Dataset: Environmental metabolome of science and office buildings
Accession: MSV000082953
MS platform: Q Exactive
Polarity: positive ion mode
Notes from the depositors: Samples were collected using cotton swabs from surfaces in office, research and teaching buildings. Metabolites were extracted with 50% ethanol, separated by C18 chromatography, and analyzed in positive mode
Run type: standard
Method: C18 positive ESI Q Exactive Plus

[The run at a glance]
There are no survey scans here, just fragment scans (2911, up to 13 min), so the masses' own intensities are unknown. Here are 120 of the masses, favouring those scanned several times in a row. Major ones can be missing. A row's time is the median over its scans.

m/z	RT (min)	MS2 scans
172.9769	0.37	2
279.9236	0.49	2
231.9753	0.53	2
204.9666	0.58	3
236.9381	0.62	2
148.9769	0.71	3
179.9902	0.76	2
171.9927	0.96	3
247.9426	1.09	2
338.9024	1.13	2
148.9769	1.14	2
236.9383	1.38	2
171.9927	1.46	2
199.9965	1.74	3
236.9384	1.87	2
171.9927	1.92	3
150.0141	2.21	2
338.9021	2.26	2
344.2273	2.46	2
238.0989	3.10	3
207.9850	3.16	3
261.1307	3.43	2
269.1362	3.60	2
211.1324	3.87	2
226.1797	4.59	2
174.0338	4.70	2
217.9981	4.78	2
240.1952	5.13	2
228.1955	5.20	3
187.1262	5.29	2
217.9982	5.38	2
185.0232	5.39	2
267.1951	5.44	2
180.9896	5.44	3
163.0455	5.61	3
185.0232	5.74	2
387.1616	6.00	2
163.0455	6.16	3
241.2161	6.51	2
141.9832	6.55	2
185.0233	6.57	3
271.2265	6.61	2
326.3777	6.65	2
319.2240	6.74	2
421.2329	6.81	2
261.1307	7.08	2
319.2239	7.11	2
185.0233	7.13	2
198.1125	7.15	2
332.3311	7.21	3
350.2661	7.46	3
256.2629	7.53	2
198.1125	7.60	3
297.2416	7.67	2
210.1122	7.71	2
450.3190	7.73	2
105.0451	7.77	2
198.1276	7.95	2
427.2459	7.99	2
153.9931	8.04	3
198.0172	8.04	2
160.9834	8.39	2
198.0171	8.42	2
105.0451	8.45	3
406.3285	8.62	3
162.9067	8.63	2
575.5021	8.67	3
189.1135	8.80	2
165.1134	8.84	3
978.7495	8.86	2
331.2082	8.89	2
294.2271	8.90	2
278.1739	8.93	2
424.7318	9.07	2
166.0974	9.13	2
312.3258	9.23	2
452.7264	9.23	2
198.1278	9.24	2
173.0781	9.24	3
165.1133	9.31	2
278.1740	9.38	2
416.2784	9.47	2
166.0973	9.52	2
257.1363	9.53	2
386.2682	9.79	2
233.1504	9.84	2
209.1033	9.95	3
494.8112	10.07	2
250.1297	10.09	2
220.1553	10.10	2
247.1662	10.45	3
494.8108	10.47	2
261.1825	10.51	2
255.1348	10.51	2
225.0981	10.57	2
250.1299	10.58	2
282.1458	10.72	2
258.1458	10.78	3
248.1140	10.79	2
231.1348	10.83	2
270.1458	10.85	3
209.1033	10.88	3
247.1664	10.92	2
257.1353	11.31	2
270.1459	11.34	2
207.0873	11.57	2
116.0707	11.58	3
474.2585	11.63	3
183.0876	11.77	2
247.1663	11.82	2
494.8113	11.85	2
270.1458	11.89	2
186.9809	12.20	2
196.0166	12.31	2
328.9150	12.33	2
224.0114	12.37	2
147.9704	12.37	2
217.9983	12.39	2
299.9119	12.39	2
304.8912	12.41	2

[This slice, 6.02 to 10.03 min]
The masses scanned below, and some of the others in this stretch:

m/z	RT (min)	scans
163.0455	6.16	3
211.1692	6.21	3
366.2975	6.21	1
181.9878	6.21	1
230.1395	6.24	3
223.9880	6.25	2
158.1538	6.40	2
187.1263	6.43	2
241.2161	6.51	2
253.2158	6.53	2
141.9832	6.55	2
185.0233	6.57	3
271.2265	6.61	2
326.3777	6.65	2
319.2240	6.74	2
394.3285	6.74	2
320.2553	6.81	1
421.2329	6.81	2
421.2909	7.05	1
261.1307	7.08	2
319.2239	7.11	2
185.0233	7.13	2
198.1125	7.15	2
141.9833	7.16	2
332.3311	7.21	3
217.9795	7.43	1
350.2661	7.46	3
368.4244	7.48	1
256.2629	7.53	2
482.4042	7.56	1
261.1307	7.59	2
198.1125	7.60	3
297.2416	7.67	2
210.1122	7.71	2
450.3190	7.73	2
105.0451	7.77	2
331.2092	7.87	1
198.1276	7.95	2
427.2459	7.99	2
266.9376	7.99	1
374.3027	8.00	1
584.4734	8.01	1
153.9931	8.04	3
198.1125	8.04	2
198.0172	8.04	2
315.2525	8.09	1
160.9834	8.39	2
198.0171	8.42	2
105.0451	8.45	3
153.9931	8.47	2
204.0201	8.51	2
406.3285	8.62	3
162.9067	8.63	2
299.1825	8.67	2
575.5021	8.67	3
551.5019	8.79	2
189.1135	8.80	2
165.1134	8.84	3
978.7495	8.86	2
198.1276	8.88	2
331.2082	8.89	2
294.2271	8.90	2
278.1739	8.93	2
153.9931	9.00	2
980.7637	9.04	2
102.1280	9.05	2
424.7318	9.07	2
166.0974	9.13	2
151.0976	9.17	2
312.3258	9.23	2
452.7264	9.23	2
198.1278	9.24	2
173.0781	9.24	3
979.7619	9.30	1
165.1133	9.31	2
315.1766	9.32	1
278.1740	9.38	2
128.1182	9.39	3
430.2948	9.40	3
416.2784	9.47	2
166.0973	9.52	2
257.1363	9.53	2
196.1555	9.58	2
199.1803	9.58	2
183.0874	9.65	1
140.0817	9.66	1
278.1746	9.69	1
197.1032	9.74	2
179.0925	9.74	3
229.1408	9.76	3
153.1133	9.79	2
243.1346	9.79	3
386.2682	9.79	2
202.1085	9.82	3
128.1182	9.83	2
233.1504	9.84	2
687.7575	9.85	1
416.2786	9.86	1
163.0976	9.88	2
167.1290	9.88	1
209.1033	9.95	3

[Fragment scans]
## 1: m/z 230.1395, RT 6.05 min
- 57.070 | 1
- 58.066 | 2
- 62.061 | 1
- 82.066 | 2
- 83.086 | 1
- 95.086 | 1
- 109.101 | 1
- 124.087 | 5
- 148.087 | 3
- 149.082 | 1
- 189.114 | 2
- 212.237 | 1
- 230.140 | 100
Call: Best ion formula, uncertain: C12H16N5+.
Assigned peaks: 57.070: C4H9+; 58.066: C3H8N+; 82.066: C5H8N+; 83.086: C6H11+; 95.086: C7H11+; 109.101: C8H13+; 124.087: C6H10N3+; 148.087: C8H10N3+; 149.082: C7H9N4+; 189.114: C10H13N4+; 230.140: precursor

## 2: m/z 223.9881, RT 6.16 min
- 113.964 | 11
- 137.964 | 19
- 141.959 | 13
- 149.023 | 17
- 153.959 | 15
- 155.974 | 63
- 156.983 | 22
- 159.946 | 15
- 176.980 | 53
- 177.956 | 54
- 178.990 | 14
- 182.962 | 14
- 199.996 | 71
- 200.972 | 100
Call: Likely inorganic or metal-containing ion.

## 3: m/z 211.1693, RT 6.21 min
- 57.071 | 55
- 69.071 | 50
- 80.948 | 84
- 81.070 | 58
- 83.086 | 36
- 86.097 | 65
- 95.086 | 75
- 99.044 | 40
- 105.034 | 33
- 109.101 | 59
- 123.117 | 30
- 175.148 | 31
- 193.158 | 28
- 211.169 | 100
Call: Precursor loses H2O to 193.158, 2 H2O to 175.148. Small ions: 123.117 C9H15+, 109.101 C8H13+, 99.044 C5H7O2+, 95.086 C7H11+, 83.086 C6H11+, 81.070 C6H9+, 69.071 C5H9+, 57.071 C4H9+.

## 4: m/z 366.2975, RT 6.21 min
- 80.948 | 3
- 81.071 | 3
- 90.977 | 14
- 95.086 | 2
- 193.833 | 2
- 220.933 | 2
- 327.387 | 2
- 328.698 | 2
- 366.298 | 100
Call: Ion formula C20H41NNaO3+; adduct and structure open. Another ion of the same compound would help confirm this.

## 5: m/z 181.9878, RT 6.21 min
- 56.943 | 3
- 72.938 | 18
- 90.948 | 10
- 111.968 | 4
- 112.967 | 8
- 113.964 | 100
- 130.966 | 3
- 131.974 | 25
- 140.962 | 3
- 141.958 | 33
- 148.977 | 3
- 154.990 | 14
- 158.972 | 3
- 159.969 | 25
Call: Likely inorganic or metal-containing ion.

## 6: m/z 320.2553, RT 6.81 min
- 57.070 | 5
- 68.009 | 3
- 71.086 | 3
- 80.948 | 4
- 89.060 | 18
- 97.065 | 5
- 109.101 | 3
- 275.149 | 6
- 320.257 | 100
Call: Best ion formula, uncertain: C18H35NNaO2+. Another ion of the same compound would help confirm this.
Assigned peaks: 57.070: C4H9+; 71.086: C5H11+; 97.065: C6H9O+; 109.101: C8H13+; 320.257: precursor

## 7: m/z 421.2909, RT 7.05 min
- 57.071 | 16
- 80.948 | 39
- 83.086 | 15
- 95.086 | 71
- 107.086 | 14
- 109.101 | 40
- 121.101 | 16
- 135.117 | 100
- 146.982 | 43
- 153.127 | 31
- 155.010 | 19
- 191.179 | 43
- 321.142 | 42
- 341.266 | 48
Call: Small ions: 135.117 C10H15+, 121.101 C9H13+, 109.101 C8H13+, 107.086 C8H11+, 95.086 C7H11+, 83.086 C6H11+, 57.071 C4H9+.

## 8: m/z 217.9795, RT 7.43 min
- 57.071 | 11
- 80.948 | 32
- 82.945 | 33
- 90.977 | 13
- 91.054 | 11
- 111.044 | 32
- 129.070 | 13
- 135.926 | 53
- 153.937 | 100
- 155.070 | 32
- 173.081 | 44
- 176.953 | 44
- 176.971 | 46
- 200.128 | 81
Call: Unknown.

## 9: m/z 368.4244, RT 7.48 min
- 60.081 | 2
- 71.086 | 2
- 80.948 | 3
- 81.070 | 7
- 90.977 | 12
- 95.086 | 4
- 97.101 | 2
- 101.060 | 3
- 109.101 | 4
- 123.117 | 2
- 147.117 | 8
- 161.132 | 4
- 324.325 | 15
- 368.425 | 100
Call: Small ions: 161.132 C12H17+, 147.117 C11H15+, 123.117 C9H15+, 109.101 C8H13+, 101.060 C5H9O2+, 97.101 C7H13+, 95.086 C7H11+, 81.070 C6H9+, 71.086 C5H11+, 60.081 C3H10N+.

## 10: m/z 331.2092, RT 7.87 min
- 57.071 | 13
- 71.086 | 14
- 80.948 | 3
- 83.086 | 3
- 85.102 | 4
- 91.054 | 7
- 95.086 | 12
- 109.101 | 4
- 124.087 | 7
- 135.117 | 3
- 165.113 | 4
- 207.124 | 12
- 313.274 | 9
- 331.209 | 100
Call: Ranked ion formulas (unconfirmed): C15H32NaO6+ 0.16. Small ions: 135.117 C10H15+, 124.087 C6H10N3+, 109.101 C8H13+, 95.086 C7H11+, 91.054 C7H7+, 85.102 C6H13+, 83.086 C6H11+, 71.086 C5H11+, 57.071 C4H9+.

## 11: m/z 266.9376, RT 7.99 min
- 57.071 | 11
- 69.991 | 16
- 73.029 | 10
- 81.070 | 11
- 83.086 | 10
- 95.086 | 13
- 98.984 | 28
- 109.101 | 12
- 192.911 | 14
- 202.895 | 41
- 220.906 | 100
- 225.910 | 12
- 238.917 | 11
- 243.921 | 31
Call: Likely inorganic or metal-containing ion. This scan alone may not settle the call.

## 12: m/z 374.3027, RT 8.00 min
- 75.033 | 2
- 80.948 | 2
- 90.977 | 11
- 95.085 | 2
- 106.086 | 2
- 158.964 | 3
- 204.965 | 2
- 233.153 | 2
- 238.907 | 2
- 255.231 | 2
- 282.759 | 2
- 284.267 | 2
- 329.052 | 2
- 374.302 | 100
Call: Ion formula C22H41NNaO2+; adduct and structure open. Another ion of the same compound would help confirm this.

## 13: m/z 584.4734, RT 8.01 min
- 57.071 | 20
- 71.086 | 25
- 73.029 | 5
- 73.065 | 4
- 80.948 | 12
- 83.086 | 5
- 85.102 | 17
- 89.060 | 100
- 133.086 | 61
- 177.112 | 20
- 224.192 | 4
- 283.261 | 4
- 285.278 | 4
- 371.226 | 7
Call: Tentatively CCCCCCCCCCCCCCOCCOCCOCCOCCOCCOCCOCCOCCO or a related isomer (C30H62O9, [M+NH4]+). Likely class: Organooxygen compounds.
Assigned peaks: 57.071: C4H9+; 71.086: C5H11+; 73.029: C3H5O2+; 73.065: C4H9O+; 83.086: C6H11+; 85.102: C6H13+; 89.060: C4H9O2+; 133.086: C6H13O3+; 177.112: C8H17O4+; 371.226: C16H35O9+

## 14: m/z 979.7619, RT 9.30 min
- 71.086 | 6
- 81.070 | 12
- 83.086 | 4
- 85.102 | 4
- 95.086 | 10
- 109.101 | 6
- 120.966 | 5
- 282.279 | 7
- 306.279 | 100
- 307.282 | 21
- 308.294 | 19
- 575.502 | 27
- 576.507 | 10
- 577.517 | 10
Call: Small ions: 109.101 C8H13+, 95.086 C7H11+, 81.070 C6H9+, 71.086 C5H11+.

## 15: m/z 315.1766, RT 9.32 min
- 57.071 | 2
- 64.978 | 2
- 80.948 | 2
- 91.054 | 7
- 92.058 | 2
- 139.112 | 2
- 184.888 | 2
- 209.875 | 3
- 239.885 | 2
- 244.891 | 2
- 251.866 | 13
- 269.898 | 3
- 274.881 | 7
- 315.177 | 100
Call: Small ions: 91.054 C7H7+, 57.071 C4H9+.

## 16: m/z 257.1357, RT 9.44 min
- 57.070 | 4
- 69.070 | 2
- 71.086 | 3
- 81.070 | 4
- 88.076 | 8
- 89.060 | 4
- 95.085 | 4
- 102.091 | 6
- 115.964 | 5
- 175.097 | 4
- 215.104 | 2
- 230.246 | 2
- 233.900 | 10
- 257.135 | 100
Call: Best ion formula, uncertain: C11H22NaO5+.

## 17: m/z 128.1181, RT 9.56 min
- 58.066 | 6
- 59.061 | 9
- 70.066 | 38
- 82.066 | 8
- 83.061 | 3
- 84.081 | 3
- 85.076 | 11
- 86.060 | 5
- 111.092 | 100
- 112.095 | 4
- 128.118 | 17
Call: Ion formula C6H14N3+; adduct and structure open.
Candidates for C6H13N3 [M+H]+, with the chance of each: 2-(2-methyl-4,5-dihydroimidazol-1-yl)ethanamine, CC1=NCCN1CCN: 10%; other: 90%
Assigned peaks: 58.066: C3H8N+; 59.061: C2H7N2+; 70.066: C4H8N+; 82.066: C5H8N+; 85.076: C4H9N2+; 111.092: C6H11N2+; 128.118: precursor

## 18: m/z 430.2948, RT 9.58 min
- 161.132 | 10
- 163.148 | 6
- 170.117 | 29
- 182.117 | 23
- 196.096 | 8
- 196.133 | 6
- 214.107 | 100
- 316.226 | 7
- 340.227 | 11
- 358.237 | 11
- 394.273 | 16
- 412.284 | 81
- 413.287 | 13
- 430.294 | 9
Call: C26H39NO4, [M+H]+, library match (level 2). SMILES CCC(C)c1c(O)c(C(=O)C2C3C(C)CC(C)CC3C=CC2C2(C)OC2C)c(O)n1C.
Assigned peaks: 161.132: C12H17+; 163.148: C12H19+; 170.117: C9H16NO2+; 182.117: C10H16NO2+; 196.096: C10H14NO3+; 196.133: C11H18NO2+; 214.107: C10H16NO4+; 316.226: C20H30NO2+; 340.227: C22H30NO2+; 358.237: C22H32NO3+; 394.273: C26H36NO2+; 412.284: C26H38NO3+; 430.294: precursor

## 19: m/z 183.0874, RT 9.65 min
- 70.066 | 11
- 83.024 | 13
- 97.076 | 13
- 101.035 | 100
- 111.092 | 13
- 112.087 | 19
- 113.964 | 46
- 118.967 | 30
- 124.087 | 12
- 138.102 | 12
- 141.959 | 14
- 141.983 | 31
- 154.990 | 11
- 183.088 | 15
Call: Best ion formula, uncertain: C7H11N4O2+.
Assigned peaks: 70.066: C4H8N+; 83.024: C3H3N2O+; 97.076: C5H9N2+; 101.035: C3H5N2O2+; 111.092: C6H11N2+; 112.087: C5H10N3+; 124.087: C6H10N3+; 183.088: precursor

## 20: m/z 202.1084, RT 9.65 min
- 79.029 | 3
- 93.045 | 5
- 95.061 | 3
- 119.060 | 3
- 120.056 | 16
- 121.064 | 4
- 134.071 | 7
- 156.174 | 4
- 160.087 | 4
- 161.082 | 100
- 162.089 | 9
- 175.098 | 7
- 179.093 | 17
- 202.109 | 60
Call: Ion formula C10H12N5+; adduct and structure open.
Assigned peaks: 93.045: C5H5N2+; 120.056: C6H6N3+; 134.071: C7H8N3+; 161.082: C8H9N4+; 175.098: C9H11N4+; 202.109: precursor

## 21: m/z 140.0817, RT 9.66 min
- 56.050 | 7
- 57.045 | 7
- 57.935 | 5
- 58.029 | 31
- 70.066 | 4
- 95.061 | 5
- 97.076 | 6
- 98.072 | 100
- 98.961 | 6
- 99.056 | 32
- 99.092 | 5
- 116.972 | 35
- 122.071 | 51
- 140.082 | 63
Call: Ion formula C6H10N3O+; adduct and structure open.
Assigned peaks: 56.050: C3H6N+; 57.045: C2H5N2+; 58.029: C2H4NO+; 70.066: C4H8N+; 95.061: C5H7N2+; 97.076: C5H9N2+; 98.072: C4H8N3+; 99.056: C4H7N2O+; 122.071: C6H8N3+; 140.082: precursor

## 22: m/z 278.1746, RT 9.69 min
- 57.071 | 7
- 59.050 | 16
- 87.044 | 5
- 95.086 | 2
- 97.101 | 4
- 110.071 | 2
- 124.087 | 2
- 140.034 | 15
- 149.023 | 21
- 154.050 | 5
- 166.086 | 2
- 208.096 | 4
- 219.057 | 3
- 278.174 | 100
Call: C16H24NO3+; most likely C16H23NO3 as [M+H]+. No structure assigned.
Candidates for C16H23NO3 [M+H]+, with the chance of each: Hypocrellutin A, CC1CC(C)C2c3c(ccn(O)c3=O)OC(C)(C1)C2C: 6%; CC1CC(C)C2c3c(ccn(O)c3=O)OC(C)C2(C)C1: 6%; Cordypyridone B, C=CC1(C)CC(C)CC(C)C1c1c(O)ccn(O)c1=O: 4%; other: 84%
Assigned peaks: 57.071: C4H9+; 59.050: C3H7O+; 87.044: C4H7O2+; 95.086: C7H11+; 97.101: C7H13+; 140.034: C6H6NO3+; 149.023: C8H5O3+; 154.050: C7H8NO3+; 166.086: C9H12NO2+; 208.096: C11H14NO3+; 278.174: precursor

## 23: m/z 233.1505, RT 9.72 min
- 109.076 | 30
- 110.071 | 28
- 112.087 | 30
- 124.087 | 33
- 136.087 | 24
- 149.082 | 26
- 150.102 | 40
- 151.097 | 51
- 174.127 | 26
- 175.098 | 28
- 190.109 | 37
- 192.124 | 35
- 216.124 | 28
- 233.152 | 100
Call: Ion formula C11H17N6+; adduct and structure open. Another ion of the same compound would help confirm this.
Assigned peaks: 109.076: C6H9N2+; 110.071: C5H8N3+; 112.087: C5H10N3+; 124.087: C6H10N3+; 136.087: C7H10N3+; 149.082: C7H9N4+; 150.102: C8H12N3+; 151.097: C7H11N4+; 175.098: C9H11N4+; 190.109: C9H12N5+; 192.124: C9H14N5+; 216.124: C11H14N5+; 233.152: precursor

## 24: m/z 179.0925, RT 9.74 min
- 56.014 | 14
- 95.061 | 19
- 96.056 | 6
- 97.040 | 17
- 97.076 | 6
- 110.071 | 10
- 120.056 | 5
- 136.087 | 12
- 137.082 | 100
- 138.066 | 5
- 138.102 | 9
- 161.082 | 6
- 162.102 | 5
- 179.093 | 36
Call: Ion formula C8H11N4O+; adduct and structure open.
Assigned peaks: 56.014: C2H2NO+; 95.061: C5H7N2+; 96.056: C4H6N3+; 97.040: C4H5N2O+; 97.076: C5H9N2+; 110.071: C5H8N3+; 120.056: C6H6N3+; 136.087: C7H10N3+; 137.082: C6H9N4+; 138.066: C6H8N3O+; 161.082: C8H9N4+; 179.093: precursor

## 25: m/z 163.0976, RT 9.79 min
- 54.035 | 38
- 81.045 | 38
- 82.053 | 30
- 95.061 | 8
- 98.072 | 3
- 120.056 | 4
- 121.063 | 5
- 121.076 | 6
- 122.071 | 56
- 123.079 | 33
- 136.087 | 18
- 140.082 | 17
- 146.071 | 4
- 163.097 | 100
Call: Ion formula C8H11N4+; adduct and structure open.
Assigned peaks: 54.035: C3H4N+; 81.045: C4H5N2+; 95.061: C5H7N2+; 98.072: C4H8N3+; 120.056: C6H6N3+; 121.076: C7H9N2+; 122.071: C6H8N3+; 123.079: C6H9N3+•; 136.087: C7H10N3+; 146.071: C8H8N3+; 163.097: precursor

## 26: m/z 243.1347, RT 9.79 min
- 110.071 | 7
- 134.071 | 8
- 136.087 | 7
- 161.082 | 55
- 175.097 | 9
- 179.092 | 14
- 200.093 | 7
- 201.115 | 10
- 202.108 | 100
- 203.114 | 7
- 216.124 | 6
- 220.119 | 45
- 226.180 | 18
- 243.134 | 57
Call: Ion formula C12H15N6+; adduct and structure open. Another ion of the same compound would help confirm this.
Assigned peaks: 110.071: C5H8N3+; 134.071: C7H8N3+; 136.087: C7H10N3+; 161.082: C8H9N4+; 175.097: C9H11N4+; 200.093: C10H10N5+; 201.115: C11H13N4+; 202.108: C10H12N5+; 216.124: C11H14N5+; 243.134: precursor

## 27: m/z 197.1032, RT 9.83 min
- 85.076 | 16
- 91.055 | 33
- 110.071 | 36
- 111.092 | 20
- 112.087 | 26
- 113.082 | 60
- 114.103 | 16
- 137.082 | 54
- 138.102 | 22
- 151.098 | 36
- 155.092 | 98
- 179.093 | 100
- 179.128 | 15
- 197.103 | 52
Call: C8H13N4O2+; most likely C8H12N4O2 as [M+H]+. No structure assigned.
Assigned peaks: 85.076: C4H9N2+; 110.071: C5H8N3+; 111.092: C6H11N2+; 112.087: C5H10N3+; 113.082: C4H9N4+; 114.103: C5H12N3+; 137.082: C6H9N4+; 138.102: C7H12N3+; 151.098: C7H11N4+; 155.092: C6H11N4O+; 179.093: C8H11N4O+; 197.103: precursor

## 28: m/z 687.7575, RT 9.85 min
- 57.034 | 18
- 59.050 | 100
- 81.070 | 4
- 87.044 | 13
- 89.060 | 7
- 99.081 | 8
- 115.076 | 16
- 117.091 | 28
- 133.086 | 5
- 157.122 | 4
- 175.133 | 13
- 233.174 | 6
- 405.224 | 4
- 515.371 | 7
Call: Small ions: 115.076 C6H11O2+, 99.081 C6H11O+, 89.060 C4H9O2+, 87.044 C4H7O2+, 59.050 C3H7O+, 57.034 C3H5O+.

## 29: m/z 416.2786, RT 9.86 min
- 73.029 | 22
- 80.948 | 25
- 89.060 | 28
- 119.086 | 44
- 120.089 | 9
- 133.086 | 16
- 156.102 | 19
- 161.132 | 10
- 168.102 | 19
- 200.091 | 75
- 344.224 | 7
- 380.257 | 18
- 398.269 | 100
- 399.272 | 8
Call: C25H38NO4+; most likely C25H37NO4 as [M+H]+. No structure assigned.
Candidates for C25H37NO4 [M+H]+, with the chance of each: CC1CC(C)C2C(C=CC(C3(C)OC3C)C2C(=O)C2=C(O)C(C(C)C)N(C)C2=O)C1: 27%; other: 73%
Assigned peaks: 73.029: C3H5O2+; 119.086: C9H11+; 156.102: C8H14NO2+; 161.132: C12H17+; 168.102: C9H14NO2+; 200.091: C9H14NO4+; 344.224: C21H30NO3+; 380.257: C25H34NO2+; 398.269: C25H36NO3+

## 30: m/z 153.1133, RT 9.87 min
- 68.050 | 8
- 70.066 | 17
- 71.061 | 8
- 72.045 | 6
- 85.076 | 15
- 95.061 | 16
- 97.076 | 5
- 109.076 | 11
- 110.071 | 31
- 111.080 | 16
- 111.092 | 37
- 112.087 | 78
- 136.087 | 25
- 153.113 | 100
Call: Ion formula C7H13N4+; adduct and structure open.
Assigned peaks: 68.050: C4H6N+; 70.066: C4H8N+; 71.061: C3H7N2+; 85.076: C4H9N2+; 95.061: C5H7N2+; 97.076: C5H9N2+; 109.076: C6H9N2+; 110.071: C5H8N3+; 111.092: C6H11N2+; 112.087: C5H10N3+; 136.087: C7H10N3+; 153.113: precursor

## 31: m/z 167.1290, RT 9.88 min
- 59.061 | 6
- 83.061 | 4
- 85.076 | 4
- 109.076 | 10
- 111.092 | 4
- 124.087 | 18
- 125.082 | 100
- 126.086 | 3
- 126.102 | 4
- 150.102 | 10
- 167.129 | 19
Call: Ion formula C8H15N4+; adduct and structure open.
Assigned peaks: 59.061: C2H7N2+; 109.076: C6H9N2+; 111.092: C6H11N2+; 124.087: C6H10N3+; 125.082: C5H9N4+; 126.102: C6H12N3+; 150.102: C8H12N3+; 167.129: precursor

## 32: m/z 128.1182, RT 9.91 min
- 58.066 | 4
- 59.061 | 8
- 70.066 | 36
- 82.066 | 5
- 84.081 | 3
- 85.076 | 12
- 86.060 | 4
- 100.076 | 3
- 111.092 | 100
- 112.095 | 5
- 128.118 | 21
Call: Ion formula C6H14N3+; adduct and structure open.
Candidates for C6H13N3 [M+H]+, with the chance of each: 2-(2-methyl-4,5-dihydroimidazol-1-yl)ethanamine, CC1=NCCN1CCN: 10%; other: 90%
Assigned peaks: 58.066: C3H8N+; 59.061: C2H7N2+; 70.066: C4H8N+; 82.066: C5H8N+; 85.076: C4H9N2+; 111.092: C6H11N2+; 128.118: precursor

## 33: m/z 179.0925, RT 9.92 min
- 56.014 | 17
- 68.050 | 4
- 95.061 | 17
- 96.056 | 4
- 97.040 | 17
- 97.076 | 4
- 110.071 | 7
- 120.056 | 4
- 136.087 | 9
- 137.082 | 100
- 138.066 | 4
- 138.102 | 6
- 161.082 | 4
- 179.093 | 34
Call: Ion formula C8H11N4O+; adduct and structure open.
Assigned peaks: 56.014: C2H2NO+; 95.061: C5H7N2+; 96.056: C4H6N3+; 97.040: C4H5N2O+; 97.076: C5H9N2+; 110.071: C5H8N3+; 120.056: C6H6N3+; 136.087: C7H10N3+; 137.082: C6H9N4+; 138.066: C6H8N3O+; 161.082: C8H9N4+; 179.093: precursor

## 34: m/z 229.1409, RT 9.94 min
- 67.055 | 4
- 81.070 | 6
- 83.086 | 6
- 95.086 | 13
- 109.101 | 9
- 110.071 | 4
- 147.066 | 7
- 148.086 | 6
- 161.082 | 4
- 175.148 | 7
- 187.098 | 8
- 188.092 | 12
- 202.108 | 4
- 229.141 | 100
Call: C10H22NaO4+; most likely C10H22O4 as [M+Na]+. No structure assigned. Likely class: Organooxygen compounds. Another ion of the same compound would help confirm this.
Assigned peaks: 67.055: C5H7+; 81.070: C6H9+; 83.086: C6H11+; 95.086: C7H11+; 109.101: C8H13+; 229.141: precursor

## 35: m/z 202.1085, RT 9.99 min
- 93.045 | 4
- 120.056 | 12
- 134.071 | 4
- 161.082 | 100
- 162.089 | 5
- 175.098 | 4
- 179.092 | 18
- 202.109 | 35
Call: Ion formula C10H12N5+; adduct and structure open.
Assigned peaks: 120.056: C6H6N3+; 134.071: C7H8N3+; 161.082: C8H9N4+; 175.098: C9H11N4+; 202.109: precursor

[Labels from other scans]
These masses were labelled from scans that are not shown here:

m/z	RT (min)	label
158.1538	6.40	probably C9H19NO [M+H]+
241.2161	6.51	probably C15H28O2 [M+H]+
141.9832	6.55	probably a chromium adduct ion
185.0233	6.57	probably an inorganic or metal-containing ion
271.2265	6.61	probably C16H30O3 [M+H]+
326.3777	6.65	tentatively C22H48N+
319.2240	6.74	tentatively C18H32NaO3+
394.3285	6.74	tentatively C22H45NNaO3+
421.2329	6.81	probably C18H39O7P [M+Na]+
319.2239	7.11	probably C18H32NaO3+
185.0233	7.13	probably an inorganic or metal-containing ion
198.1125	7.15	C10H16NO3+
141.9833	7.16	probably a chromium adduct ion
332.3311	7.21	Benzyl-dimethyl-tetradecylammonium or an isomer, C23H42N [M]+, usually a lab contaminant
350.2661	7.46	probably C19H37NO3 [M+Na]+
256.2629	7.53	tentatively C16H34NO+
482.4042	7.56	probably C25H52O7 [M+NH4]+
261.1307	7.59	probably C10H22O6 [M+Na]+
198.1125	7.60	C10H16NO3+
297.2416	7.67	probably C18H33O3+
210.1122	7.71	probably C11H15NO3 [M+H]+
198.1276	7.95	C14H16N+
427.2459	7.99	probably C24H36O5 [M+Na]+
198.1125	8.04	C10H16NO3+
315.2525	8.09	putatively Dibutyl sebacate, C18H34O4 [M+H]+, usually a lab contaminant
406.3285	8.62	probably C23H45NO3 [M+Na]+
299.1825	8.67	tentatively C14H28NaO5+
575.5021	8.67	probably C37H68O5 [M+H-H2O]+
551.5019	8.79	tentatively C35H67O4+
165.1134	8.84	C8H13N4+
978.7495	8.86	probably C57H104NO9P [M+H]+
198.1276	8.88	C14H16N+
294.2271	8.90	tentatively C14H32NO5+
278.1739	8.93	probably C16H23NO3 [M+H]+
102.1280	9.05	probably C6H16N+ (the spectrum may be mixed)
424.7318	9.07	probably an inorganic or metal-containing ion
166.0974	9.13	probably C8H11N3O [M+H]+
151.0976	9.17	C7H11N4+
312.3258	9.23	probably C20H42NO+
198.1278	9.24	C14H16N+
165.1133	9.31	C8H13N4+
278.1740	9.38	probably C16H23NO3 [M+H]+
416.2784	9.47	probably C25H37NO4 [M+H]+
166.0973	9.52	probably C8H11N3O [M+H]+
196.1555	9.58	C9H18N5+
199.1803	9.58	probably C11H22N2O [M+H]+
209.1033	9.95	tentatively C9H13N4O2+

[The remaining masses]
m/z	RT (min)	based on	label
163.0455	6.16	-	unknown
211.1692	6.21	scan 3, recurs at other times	unknown (perhaps background, or a peak's tail)
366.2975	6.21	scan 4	probably C20H41NNaO3+
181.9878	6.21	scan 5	probably an inorganic or metal-containing ion
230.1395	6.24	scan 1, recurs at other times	tentatively C12H16N5+ (perhaps background, or a peak's tail)
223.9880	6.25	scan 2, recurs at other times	probably an inorganic or metal-containing ion (perhaps background, or a peak's tail)
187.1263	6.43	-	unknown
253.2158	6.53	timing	probably [M+H-H2O]+ of the molecule that gives 271.2265 (C16H30O3)
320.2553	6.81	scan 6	tentatively C18H35NNaO2+
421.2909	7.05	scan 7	unknown
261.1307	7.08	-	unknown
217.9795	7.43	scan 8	unknown
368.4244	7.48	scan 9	unknown
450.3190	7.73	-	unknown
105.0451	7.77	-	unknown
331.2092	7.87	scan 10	unknown
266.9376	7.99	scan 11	probably an inorganic or metal-containing ion
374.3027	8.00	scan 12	probably C22H41NNaO2+
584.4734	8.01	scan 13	tentatively CCCCCCCCCCCCCCOCCOCCOCCOCCOCCOCCOCCOCCO or an isomer, C30H62O9 [M+NH4]+, usually a lab contaminant
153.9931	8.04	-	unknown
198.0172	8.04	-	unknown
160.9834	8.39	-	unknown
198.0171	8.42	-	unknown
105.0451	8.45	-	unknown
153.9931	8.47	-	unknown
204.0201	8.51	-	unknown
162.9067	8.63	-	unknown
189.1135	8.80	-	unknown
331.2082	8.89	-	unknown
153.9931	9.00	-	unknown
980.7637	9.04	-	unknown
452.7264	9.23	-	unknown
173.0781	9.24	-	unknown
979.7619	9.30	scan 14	unknown
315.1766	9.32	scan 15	unknown
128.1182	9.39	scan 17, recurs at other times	C6H14N3+ (perhaps background, or a peak's tail)
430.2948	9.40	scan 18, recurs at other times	putatively CCC(C)c1c(O)c(C(=O)C2C3C(C)CC(C)CC3C=CC2C2(C)OC2C)c(O)n1C, C26H39NO4 [M+H]+ (perhaps background, or a peak's tail)
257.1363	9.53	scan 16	tentatively C11H22NaO5+
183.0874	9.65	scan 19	tentatively C7H11N4O2+
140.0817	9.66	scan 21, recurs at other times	C6H10N3O+ (perhaps background, or a peak's tail)
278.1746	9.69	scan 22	probably C16H23NO3 [M+H]+
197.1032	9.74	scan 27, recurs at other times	probably C8H12N4O2 [M+H]+ (perhaps background, or a peak's tail)
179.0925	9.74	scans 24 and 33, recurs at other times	C8H11N4O+ (perhaps background, or a peak's tail)
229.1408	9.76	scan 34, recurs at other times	probably C10H22O4 [M+Na]+ (perhaps background, or a peak's tail)
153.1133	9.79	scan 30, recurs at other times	C7H13N4+ (perhaps background, or a peak's tail)
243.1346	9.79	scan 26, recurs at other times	probably C12H15N6+ (perhaps background, or a peak's tail)
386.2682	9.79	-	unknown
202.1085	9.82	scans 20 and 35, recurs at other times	C10H12N5+ (perhaps background, or a peak's tail)
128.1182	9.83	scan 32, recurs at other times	C6H14N3+ (perhaps background, or a peak's tail)
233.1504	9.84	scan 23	probably C11H17N6+
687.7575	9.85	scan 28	unknown
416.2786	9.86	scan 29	probably C25H37NO4 [M+H]+
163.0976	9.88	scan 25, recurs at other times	C8H11N4+ (perhaps background, or a peak's tail)
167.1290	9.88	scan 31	C8H15N4+

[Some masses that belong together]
- At 6.61 min, 2 masses probably come from one molecule, C16H30O3: 271.2265 [M+H]+ and 253.2158 [M+H-H2O]+.